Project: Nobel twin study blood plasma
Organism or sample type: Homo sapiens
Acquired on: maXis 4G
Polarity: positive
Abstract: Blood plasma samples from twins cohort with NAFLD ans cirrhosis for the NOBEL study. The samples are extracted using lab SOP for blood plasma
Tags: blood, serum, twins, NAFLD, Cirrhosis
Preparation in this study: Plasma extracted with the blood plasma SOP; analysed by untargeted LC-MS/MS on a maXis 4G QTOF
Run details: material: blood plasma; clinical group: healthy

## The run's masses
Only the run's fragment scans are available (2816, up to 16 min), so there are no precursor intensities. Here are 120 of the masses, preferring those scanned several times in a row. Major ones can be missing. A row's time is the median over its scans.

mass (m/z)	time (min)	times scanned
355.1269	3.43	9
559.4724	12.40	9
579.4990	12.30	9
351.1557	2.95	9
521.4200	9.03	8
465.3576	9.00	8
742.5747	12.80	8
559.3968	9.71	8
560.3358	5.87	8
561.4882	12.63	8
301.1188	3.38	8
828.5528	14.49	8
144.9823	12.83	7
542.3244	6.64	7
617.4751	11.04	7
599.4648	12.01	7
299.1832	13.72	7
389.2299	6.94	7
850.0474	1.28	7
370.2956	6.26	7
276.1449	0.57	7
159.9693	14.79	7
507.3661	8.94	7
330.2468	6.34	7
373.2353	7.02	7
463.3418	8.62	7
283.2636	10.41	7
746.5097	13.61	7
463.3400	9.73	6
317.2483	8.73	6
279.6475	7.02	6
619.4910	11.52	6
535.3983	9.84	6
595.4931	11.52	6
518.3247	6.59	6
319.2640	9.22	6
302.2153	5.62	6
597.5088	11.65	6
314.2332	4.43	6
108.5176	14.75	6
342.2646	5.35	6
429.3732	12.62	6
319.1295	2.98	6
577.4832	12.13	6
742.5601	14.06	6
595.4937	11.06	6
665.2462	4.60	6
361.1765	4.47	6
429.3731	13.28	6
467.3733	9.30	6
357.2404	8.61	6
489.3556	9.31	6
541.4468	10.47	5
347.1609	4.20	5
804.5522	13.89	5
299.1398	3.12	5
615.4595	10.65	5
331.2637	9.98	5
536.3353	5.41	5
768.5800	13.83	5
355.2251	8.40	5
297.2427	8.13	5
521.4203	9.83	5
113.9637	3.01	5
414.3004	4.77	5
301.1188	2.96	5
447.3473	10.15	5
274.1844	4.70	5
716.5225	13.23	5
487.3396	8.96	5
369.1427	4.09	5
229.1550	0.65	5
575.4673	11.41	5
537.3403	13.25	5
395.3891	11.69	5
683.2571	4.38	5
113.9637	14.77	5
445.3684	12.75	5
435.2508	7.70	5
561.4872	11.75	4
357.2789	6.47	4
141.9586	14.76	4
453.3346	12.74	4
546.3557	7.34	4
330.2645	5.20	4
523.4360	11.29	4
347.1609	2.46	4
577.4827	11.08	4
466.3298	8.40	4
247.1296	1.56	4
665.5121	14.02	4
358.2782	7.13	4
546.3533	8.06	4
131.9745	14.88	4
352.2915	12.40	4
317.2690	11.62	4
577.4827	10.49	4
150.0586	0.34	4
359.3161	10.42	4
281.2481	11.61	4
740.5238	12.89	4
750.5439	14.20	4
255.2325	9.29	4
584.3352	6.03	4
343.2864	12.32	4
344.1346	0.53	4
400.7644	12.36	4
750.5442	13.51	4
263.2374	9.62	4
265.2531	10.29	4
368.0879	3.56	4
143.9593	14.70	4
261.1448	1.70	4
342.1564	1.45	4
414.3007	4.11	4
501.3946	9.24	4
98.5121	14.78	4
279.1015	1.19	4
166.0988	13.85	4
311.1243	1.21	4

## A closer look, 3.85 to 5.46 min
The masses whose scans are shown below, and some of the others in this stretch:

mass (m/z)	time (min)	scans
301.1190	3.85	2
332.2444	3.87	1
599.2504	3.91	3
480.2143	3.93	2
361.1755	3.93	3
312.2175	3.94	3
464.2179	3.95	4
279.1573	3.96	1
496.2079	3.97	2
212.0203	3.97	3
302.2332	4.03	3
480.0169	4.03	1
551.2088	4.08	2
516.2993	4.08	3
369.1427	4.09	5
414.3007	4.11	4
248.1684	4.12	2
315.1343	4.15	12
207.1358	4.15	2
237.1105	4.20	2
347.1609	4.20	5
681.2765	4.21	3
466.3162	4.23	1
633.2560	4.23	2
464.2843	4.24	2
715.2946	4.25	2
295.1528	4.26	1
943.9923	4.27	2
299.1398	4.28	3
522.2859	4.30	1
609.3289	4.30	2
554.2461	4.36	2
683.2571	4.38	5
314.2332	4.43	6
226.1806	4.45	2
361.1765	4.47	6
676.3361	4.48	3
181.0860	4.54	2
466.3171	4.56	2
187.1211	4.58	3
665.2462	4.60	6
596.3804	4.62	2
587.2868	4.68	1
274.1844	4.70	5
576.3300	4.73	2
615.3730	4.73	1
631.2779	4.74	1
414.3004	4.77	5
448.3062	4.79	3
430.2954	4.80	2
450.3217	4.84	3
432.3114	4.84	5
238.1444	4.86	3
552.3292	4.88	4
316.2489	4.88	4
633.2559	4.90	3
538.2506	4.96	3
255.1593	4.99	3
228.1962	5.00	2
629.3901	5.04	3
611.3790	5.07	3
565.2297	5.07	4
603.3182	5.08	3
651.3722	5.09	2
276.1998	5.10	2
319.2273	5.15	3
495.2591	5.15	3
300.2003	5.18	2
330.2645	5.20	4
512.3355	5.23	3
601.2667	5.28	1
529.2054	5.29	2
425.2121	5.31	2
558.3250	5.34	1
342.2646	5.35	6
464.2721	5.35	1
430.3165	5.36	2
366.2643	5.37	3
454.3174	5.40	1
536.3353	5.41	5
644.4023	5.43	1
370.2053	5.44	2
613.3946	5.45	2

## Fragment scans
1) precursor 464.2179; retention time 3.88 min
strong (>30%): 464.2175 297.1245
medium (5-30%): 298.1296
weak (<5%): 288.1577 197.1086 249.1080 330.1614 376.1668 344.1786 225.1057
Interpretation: Ion formula probably C26H30N3O5+. This scan alone may not settle the call.

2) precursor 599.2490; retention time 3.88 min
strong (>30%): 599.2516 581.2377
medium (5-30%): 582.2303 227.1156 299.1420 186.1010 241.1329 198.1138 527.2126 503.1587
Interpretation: Ion formula probably C33H35N4O7+. This scan alone may not settle the call.

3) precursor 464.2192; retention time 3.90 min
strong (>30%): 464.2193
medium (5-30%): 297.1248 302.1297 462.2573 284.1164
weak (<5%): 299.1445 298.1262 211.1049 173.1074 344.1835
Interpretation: Ion formula probably C26H30N3O5+. This scan alone may not settle the call.

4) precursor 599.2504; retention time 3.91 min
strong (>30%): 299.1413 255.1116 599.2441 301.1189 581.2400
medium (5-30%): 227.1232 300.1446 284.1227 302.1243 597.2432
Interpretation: Fragments: 581.2400 C33H33N4O6+, 301.1189 C16H17N2O4+. Ion formula probably C33H35N4O7+.

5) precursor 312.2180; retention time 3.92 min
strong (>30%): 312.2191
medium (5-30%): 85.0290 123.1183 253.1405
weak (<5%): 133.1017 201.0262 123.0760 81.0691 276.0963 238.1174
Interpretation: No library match. No formula scored well. Fragments with one fitting formula: 133.1017 C10H13+, 85.0290 C4H5O2+.

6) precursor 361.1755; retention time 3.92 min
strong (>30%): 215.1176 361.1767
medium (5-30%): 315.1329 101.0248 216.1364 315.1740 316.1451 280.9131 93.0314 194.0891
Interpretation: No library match. Ranked ion formulas (unconfirmed): C19H25N2O5+ 0.12. Mass differences fit C2H6O to 315.1329, C6H10O4 to 215.1176.

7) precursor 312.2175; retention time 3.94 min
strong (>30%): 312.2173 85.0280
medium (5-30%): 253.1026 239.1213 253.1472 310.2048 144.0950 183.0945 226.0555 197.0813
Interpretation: Fragment formulas: 197.0813 C10H13O4+, 85.0280 C4H5O2+. Ion C17H30NO4+, likely [M+H]+ of C17H29NO4; structure open.

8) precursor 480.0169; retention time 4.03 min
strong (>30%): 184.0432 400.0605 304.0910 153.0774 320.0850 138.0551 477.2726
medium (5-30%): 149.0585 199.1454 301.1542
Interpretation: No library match. No formula scored well. Mass differences fit SO3 to 400.0605. Fragments with one fitting formula: 153.0774 C6H9N4O+, 138.0551 C7H8NO2+.

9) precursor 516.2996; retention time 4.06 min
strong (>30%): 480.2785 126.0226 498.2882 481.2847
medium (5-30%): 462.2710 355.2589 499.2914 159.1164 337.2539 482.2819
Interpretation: Fragments: 498.2882 C26H44NO6S+, 480.2785 C26H42NO5S+, 159.1164 C12H15+, 126.0226 C2H8NO3S+. taurohyocholic acid, CC(CCC(=O)NCCS(=O)(=O)O)C1CCC2C3C(O)C(O)C4CC(O)CCC4(C)C3CCC12C or a close isomer (C26H45NO7S, [M+H]+). Class: Steroids and steroid derivatives.
Possible structures for C26H45NO7S [M+H]+ (probability): taurohyocholic acid, CC(CCC(=O)NCCS(=O)(=O)O)C1CCC2C3C(O)C(O)C4CC(O)CCC4(C)C3CCC12C (0.27); CC(CCC(=O)NCCS(=O)(=O)O)C1CCC2C3CC(O)C4CC(O)CCC4(C)C3CC(O)C12C (0.07); CC(CCC(=O)NCCS(=O)(=O)O)C1CCC2C3(O)CCC4CC(O)CCC4(C)C3CC(O)C12C (0.05); something else (0.61)

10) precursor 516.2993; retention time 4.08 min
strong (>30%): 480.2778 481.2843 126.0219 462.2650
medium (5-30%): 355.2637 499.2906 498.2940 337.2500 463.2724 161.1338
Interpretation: Assigned product ions: 480.2778 C26H42NO5S+, 355.2637 C24H35O2+, 126.0219 C2H8NO3S+. Level 3: C26H45NO7S | [M+H]+ | taurohyocholic acid or isomer | OC1C(O)C2CC(O)CCC2(C)C2CCC3(C)C(C(C)CCC(=O)NCCS(=O)(=O)O)CCC3C12 The isomer Taurocholic acid (CC(CCC(=O)NCCS(=O)(=O)O)C1CCC2C3C(O)CC4CC(O)CCC4(C)C3CC(O)C12C) fits about as well.

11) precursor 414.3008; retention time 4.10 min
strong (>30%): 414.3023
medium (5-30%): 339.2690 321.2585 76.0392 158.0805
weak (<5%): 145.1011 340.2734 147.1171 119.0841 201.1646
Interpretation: Assigned product ions: 339.2690 C24H35O+, 321.2585 C24H33+. Ion formula C26H40NO3+; adduct and structure open. Class: Steroids and steroid derivatives.

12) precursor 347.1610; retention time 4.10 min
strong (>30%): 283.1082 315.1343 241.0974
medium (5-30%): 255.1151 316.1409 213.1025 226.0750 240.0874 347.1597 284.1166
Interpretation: Assigned product ions: 315.1343 C17H19N2O4+, 283.1082 C16H15N2O3+, 241.0974 C14H13N2O2+. Ion C18H23N2O5+, likely [M+H]+ of C18H22N2O5; structure open.

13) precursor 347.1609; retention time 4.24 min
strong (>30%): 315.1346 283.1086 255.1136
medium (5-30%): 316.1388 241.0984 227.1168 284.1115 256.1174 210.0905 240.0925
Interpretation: Peaks explained: 315.1346 C17H19N2O4+, 283.1086 C16H15N2O3+. Ion C18H23N2O5+, likely [M+H]+ of C18H22N2O5; structure open.

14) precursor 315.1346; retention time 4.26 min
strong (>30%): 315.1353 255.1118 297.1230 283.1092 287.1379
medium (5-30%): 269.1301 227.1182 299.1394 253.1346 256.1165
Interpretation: Fragment formulas: 297.1230 C17H17N2O3+, 287.1379 C16H19N2O3+, 255.1118 C15H15N2O2+, 227.1182 C14H15N2O+. Ion formula C17H19N2O4+; adduct and structure open.

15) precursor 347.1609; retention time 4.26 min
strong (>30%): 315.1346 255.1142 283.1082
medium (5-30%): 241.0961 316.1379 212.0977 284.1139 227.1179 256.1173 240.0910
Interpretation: Fragments: 315.1346 C17H19N2O4+, 283.1082 C16H15N2O3+, 227.1179 C14H15N2O+. Ion C18H23N2O5+, likely [M+H]+ of C18H22N2O5; structure open.

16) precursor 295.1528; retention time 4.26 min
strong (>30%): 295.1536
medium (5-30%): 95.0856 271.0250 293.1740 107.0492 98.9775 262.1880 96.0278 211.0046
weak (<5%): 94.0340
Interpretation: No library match. No formula scored well. Fragments with one fitting formula: 107.0492 C7H7O+, 95.0856 C7H11+.

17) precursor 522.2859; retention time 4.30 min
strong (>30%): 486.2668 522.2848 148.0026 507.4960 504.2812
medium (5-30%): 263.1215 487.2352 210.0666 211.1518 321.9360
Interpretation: Ion C26H45NNaO6S+, likely [M+Na]+ of C26H45NO6S; structure open.

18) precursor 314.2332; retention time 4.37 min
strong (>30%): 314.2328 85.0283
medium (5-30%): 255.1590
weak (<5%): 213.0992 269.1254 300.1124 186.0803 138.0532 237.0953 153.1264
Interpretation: Assigned ions: 255.1590 C14H23O4+, 85.0283 C4H5O2+. Ion formula C17H32NO4+; adduct and structure open. Class: Fatty Acyls.

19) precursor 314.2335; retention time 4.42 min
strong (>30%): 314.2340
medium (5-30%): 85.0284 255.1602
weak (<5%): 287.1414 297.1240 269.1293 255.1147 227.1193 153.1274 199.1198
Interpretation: Peaks explained: 255.1602 C14H23O4+, 153.1274 C10H17O+, 85.0284 C4H5O2+. Ion formula C17H32NO4+; adduct and structure open. Class: Fatty Acyls.

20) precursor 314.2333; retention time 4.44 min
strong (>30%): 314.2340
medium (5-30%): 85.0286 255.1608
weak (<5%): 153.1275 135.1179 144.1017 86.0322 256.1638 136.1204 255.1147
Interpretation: Assigned product ions: 153.1275 C10H17O+, 144.1017 C7H14NO2+, 85.0286 C4H5O2+. acylcarnitine; CAR 10:1; C17H31NO4; [M+H]+.

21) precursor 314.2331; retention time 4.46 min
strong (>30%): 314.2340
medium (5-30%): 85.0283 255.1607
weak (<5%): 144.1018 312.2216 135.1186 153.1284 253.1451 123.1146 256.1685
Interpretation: Fragment formulas: 153.1284 C10H17O+, 144.1018 C7H14NO2+, 85.0283 C4H5O2+. [M+H]+ of CAR 10:1, C17H31NO4 (rule-based lipid annotation).

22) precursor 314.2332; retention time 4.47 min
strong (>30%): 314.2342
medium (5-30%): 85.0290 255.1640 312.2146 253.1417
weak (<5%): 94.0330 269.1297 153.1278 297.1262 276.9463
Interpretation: Fragments: 153.1278 C10H17O+, 85.0290 C4H5O2+. Ion formula C17H32NO4+; adduct and structure open.

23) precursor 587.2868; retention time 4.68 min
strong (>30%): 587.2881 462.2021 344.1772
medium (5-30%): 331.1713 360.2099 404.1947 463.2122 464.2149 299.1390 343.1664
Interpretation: Ion formula probably C33H39N4O6+. This spectrum alone may not be enough to confirm it.
Possible structures for C33H38N4O6 [M+H]+ (probability): C=CC1=C(C)C(Cc2[nH]c(C=c3[nH]c(=CC4=NC(=O)C(C)C4=CC)c(C)c3CCC(=O)O)c(CCC(=O)O)c2C)NC1=O (0.21); something else (0.79)

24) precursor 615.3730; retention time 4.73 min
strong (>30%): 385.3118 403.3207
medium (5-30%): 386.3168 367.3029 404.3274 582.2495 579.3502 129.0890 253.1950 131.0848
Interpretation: Assigned product ions: 403.3207 C26H43O3+, 385.3118 C26H41O2+, 253.1950 C19H25+, 131.0848 C10H11+. Ion C32H55O11+, likely [M+H]+ of C32H54O11; structure open.

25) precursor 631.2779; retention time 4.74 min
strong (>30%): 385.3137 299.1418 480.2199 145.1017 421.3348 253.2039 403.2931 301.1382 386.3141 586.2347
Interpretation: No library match. No formula scored well. Fragments with one fitting formula: 145.1017 C11H13+.

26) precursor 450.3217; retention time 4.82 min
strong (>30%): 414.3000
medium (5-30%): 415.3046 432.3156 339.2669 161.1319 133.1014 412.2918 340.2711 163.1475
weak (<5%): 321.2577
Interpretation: The precursor loses H4O2 (two waters) to 414.3000. Formula C26H43NO5, ion [M+H]+. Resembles Glycoursodeoxycholic acid (CC(CCC(=O)NCC(=O)O)C1CCC2C3C(O)CC4CC(O)CCC4(C)C3CCC12C) but not peak for peak; possibly an isomer. Class: Lipids and lipid-like molecules > Steroids and steroid derivatives.

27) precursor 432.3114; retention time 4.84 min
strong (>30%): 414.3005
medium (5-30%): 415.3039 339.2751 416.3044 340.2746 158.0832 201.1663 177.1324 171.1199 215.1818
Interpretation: Appears at about the same time as scan 26, and the two masses fit one molecule, C26H43NO5, as [M+H]+ there and [M+H-H2O]+ here. That would make the ion C26H42NO4+.

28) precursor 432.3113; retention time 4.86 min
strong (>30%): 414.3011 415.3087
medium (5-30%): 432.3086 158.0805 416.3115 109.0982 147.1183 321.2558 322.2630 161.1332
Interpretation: Elutes with scan 26, and together they fit one molecule, C26H43NO5, as [M+H]+ there and [M+H-H2O]+ here. The ion is then C26H42NO4+.

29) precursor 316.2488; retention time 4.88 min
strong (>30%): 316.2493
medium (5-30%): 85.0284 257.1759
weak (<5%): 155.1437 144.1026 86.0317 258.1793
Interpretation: Fragments: 155.1437 C10H19O+, 144.1026 C7H14NO2+, 85.0284 C4H5O2+. Lipid: CAR 10:0 (C17H33NO4, [M+H]+).

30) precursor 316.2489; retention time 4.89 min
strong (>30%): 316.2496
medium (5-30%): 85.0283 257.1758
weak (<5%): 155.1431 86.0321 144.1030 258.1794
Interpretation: Assigned product ions: 257.1758 C14H25O4+, 155.1431 C10H19O+, 85.0283 C4H5O2+. acylcarnitine; CAR 10:0; C17H33NO4; [M+H]+. The spectrum gives chain length, not branching or attachment site.

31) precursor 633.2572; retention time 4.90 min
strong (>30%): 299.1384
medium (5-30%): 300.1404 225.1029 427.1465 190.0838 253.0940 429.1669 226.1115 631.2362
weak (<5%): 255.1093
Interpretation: Formula only (level 4): C32H31F3N8O3, [M+H]+.

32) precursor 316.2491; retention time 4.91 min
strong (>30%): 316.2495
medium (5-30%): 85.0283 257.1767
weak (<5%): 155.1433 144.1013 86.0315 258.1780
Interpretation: Fragments: 155.1433 C10H19O+, 144.1013 C7H14NO2+, 85.0283 C4H5O2+. Ion formula C17H34NO4+; adduct and structure open. Class: Fatty Acyls.

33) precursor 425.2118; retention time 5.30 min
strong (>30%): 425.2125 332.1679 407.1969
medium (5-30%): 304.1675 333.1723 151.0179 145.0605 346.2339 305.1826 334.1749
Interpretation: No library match. No formula scored well. Fragments with one fitting formula: 145.0605 C5H9N2O3+.

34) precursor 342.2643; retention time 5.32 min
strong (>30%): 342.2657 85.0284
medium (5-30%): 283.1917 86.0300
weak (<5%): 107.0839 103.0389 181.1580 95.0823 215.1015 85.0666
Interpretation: Fragment formulas: 103.0389 C4H7O3+, 85.0284 C4H5O2+. Lipid: CAR 12:1 (C19H35NO4, [M+H]+).

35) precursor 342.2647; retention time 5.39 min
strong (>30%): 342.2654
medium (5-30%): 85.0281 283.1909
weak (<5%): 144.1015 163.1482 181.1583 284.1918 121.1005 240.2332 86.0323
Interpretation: Fragment formulas: 283.1909 C16H27O4+, 144.1015 C7H14NO2+, 85.0281 C4H5O2+. [M+H]+ of CAR 12:1, C19H35NO4 (rule-based lipid annotation). Double-bond position and branching are not determined.

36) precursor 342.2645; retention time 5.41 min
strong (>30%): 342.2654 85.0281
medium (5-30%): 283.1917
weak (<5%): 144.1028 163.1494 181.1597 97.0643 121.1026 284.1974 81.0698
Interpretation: Fragments: 144.1028 C7H14NO2+, 97.0643 C6H9O+, 85.0281 C4H5O2+, 81.0698 C6H9+. Level 3: CAR 12:1 | C19H35NO4 | [M+H]+.

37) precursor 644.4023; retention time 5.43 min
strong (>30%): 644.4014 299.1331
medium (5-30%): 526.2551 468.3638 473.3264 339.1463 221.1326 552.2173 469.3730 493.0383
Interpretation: Ion formula probably C33H58NO11+. Another ion of the same compound would help confirm this.

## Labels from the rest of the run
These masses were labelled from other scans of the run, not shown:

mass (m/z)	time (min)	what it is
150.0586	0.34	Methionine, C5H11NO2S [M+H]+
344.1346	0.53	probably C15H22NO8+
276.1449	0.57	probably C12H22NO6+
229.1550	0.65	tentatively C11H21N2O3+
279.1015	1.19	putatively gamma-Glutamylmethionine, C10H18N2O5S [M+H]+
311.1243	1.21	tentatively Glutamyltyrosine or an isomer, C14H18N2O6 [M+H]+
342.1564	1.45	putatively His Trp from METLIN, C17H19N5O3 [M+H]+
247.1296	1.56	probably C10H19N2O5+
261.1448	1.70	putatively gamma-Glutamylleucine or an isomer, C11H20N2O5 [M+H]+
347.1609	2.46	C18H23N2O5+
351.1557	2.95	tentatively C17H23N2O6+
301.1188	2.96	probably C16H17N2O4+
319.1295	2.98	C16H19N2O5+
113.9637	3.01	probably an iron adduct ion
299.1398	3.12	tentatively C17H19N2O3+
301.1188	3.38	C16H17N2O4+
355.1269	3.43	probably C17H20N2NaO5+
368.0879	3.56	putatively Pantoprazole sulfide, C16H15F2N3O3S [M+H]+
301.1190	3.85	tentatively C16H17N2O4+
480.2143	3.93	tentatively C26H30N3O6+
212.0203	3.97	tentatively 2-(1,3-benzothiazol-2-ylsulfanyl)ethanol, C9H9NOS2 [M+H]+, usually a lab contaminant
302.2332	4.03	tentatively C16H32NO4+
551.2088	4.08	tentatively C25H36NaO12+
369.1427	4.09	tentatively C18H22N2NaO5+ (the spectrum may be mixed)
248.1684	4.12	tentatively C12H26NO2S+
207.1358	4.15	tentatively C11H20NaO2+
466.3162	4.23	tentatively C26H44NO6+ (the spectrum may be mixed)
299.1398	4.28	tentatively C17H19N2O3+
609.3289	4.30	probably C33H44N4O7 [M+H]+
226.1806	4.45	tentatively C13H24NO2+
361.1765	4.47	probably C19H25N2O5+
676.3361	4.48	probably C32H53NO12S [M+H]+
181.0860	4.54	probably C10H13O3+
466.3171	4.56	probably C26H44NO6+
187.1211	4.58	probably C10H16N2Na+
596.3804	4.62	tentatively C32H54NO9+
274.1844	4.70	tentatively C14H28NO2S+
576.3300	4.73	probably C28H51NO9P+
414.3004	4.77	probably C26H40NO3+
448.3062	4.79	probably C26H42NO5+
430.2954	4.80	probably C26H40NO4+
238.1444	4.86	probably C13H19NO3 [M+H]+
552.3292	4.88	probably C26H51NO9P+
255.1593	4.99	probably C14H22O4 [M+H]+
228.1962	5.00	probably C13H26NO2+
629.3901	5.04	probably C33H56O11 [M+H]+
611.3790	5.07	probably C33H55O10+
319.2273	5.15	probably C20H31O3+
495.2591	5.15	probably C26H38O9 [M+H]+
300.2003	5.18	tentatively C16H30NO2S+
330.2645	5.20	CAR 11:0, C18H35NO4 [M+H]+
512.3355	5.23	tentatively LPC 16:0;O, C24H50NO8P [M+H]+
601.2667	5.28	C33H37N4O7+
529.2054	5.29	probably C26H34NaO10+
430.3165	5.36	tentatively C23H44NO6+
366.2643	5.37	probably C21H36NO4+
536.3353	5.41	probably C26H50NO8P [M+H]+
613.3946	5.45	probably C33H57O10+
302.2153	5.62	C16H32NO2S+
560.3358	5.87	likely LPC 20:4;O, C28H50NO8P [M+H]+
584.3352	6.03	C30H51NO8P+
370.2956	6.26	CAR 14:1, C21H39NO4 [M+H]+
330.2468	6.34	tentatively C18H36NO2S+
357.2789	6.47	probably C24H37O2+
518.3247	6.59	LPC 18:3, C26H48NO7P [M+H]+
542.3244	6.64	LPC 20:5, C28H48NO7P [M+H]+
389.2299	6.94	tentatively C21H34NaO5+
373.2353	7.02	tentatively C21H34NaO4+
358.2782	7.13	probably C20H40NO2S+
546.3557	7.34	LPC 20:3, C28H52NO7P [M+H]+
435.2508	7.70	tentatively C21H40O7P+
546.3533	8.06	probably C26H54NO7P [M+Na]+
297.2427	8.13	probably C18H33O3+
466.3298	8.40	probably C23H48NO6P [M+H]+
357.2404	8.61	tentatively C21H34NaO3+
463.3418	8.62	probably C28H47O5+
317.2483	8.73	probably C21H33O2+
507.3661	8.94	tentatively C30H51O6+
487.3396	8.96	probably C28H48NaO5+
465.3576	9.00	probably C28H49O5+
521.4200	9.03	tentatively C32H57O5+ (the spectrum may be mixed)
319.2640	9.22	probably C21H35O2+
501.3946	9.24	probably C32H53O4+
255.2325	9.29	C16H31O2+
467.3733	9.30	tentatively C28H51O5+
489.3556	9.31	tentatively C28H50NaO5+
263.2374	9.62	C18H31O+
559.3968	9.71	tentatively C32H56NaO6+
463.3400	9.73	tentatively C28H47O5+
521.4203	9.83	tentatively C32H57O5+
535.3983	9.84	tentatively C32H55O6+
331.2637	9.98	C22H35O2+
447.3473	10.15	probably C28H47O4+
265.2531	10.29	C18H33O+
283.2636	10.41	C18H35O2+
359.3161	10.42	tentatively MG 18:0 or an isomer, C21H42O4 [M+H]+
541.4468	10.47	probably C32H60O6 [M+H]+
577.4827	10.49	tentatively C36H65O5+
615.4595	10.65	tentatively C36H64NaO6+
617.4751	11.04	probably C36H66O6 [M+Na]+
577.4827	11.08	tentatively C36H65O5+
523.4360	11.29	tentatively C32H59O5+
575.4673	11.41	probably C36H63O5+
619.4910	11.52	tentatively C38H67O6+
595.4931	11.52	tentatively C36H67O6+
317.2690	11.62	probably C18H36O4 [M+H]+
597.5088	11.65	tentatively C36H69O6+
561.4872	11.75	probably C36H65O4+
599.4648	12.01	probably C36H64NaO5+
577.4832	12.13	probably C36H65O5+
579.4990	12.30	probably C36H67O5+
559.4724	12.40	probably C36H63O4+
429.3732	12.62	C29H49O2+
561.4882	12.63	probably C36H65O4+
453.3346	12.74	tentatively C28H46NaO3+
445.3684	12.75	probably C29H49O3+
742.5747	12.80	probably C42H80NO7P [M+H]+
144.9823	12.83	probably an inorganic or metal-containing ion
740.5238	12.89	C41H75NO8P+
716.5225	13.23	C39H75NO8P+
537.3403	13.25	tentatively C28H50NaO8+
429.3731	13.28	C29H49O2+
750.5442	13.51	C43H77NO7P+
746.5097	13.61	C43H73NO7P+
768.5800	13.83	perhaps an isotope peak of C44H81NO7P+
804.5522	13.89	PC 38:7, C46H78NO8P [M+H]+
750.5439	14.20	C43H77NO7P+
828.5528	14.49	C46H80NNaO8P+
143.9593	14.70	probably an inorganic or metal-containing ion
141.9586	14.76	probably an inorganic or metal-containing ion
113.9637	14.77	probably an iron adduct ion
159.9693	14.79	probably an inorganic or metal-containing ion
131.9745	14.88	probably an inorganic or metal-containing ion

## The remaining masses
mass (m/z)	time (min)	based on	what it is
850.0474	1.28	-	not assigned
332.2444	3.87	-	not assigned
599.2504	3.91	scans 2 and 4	tentatively C33H35N4O7+
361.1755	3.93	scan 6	not assigned
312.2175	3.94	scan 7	probably C17H29NO4 [M+H]+
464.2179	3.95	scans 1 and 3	tentatively C26H30N3O5+
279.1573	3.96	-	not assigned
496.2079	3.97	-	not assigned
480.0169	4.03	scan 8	not assigned
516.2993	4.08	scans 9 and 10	taurohyocholic acid or an isomer, C26H45NO7S [M+H]+
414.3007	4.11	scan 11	C26H40NO3+
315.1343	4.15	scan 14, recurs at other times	C17H19N2O4+ (perhaps background, or a peak's tail)
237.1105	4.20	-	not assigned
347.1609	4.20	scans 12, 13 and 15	probably C18H22N2O5 [M+H]+
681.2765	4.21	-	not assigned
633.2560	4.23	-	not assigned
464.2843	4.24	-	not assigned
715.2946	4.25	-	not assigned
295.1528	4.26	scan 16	not assigned
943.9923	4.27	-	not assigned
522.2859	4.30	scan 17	probably C26H45NO6S [M+Na]+
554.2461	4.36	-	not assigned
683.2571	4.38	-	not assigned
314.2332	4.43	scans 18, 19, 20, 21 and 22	CAR 10:1, C17H31NO4 [M+H]+
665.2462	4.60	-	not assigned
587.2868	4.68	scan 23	tentatively C33H39N4O6+
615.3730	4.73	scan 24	probably C32H54O11 [M+H]+
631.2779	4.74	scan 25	not assigned
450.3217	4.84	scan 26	tentatively Glycoursodeoxycholic acid or an isomer, C26H43NO5 [M+H]+
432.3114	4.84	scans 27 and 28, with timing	probably [M+H-H2O]+ of the molecule that gives 450.3217 (tentatively Glycoursodeoxycholic acid or an isomer)
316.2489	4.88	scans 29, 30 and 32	CAR 10:0, C17H33NO4 [M+H]+
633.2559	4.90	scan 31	probably C32H31F3N8O3 [M+H]+
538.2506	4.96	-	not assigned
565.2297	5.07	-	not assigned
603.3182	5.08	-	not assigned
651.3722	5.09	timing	probably [M+Na]+ of the molecule that gives 629.3901 (C33H56O11)
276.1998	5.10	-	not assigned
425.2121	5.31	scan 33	not assigned
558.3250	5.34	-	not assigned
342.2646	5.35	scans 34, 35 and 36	CAR 12:1, C19H35NO4 [M+H]+
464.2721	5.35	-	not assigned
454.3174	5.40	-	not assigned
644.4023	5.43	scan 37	tentatively C33H58NO11+
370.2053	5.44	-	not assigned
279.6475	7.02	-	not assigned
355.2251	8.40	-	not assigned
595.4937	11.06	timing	probably [M+H]+ of the molecule that gives 617.4751 (C36H66O6)
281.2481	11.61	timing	probably [M+H-2H2O]+ of the molecule that gives 317.2690 (C18H36O4)
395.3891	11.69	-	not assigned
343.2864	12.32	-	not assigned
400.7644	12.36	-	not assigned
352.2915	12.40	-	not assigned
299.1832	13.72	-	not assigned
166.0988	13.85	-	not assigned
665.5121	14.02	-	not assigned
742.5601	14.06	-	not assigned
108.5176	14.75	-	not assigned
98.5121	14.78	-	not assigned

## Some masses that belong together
- At 4.84 min, 2 masses probably come from one molecule, tentatively Glycoursodeoxycholic acid or an isomer (C26H43NO5): 450.3217 [M+H]+ and 432.3114 [M+H-H2O]+.
- At 5.04 min, 2 masses probably come from one molecule, C33H56O11: 629.3901 [M+H]+ and 651.3722 [M+Na]+.
- At 11.04 min, 2 masses probably come from one molecule, C36H66O6: 617.4751 [M+Na]+ and 595.4937 [M+H]+.
- At 11.62 min, 2 masses probably come from one molecule, C18H36O4: 317.2690 [M+H]+ and 281.2481 [M+H-2H2O]+.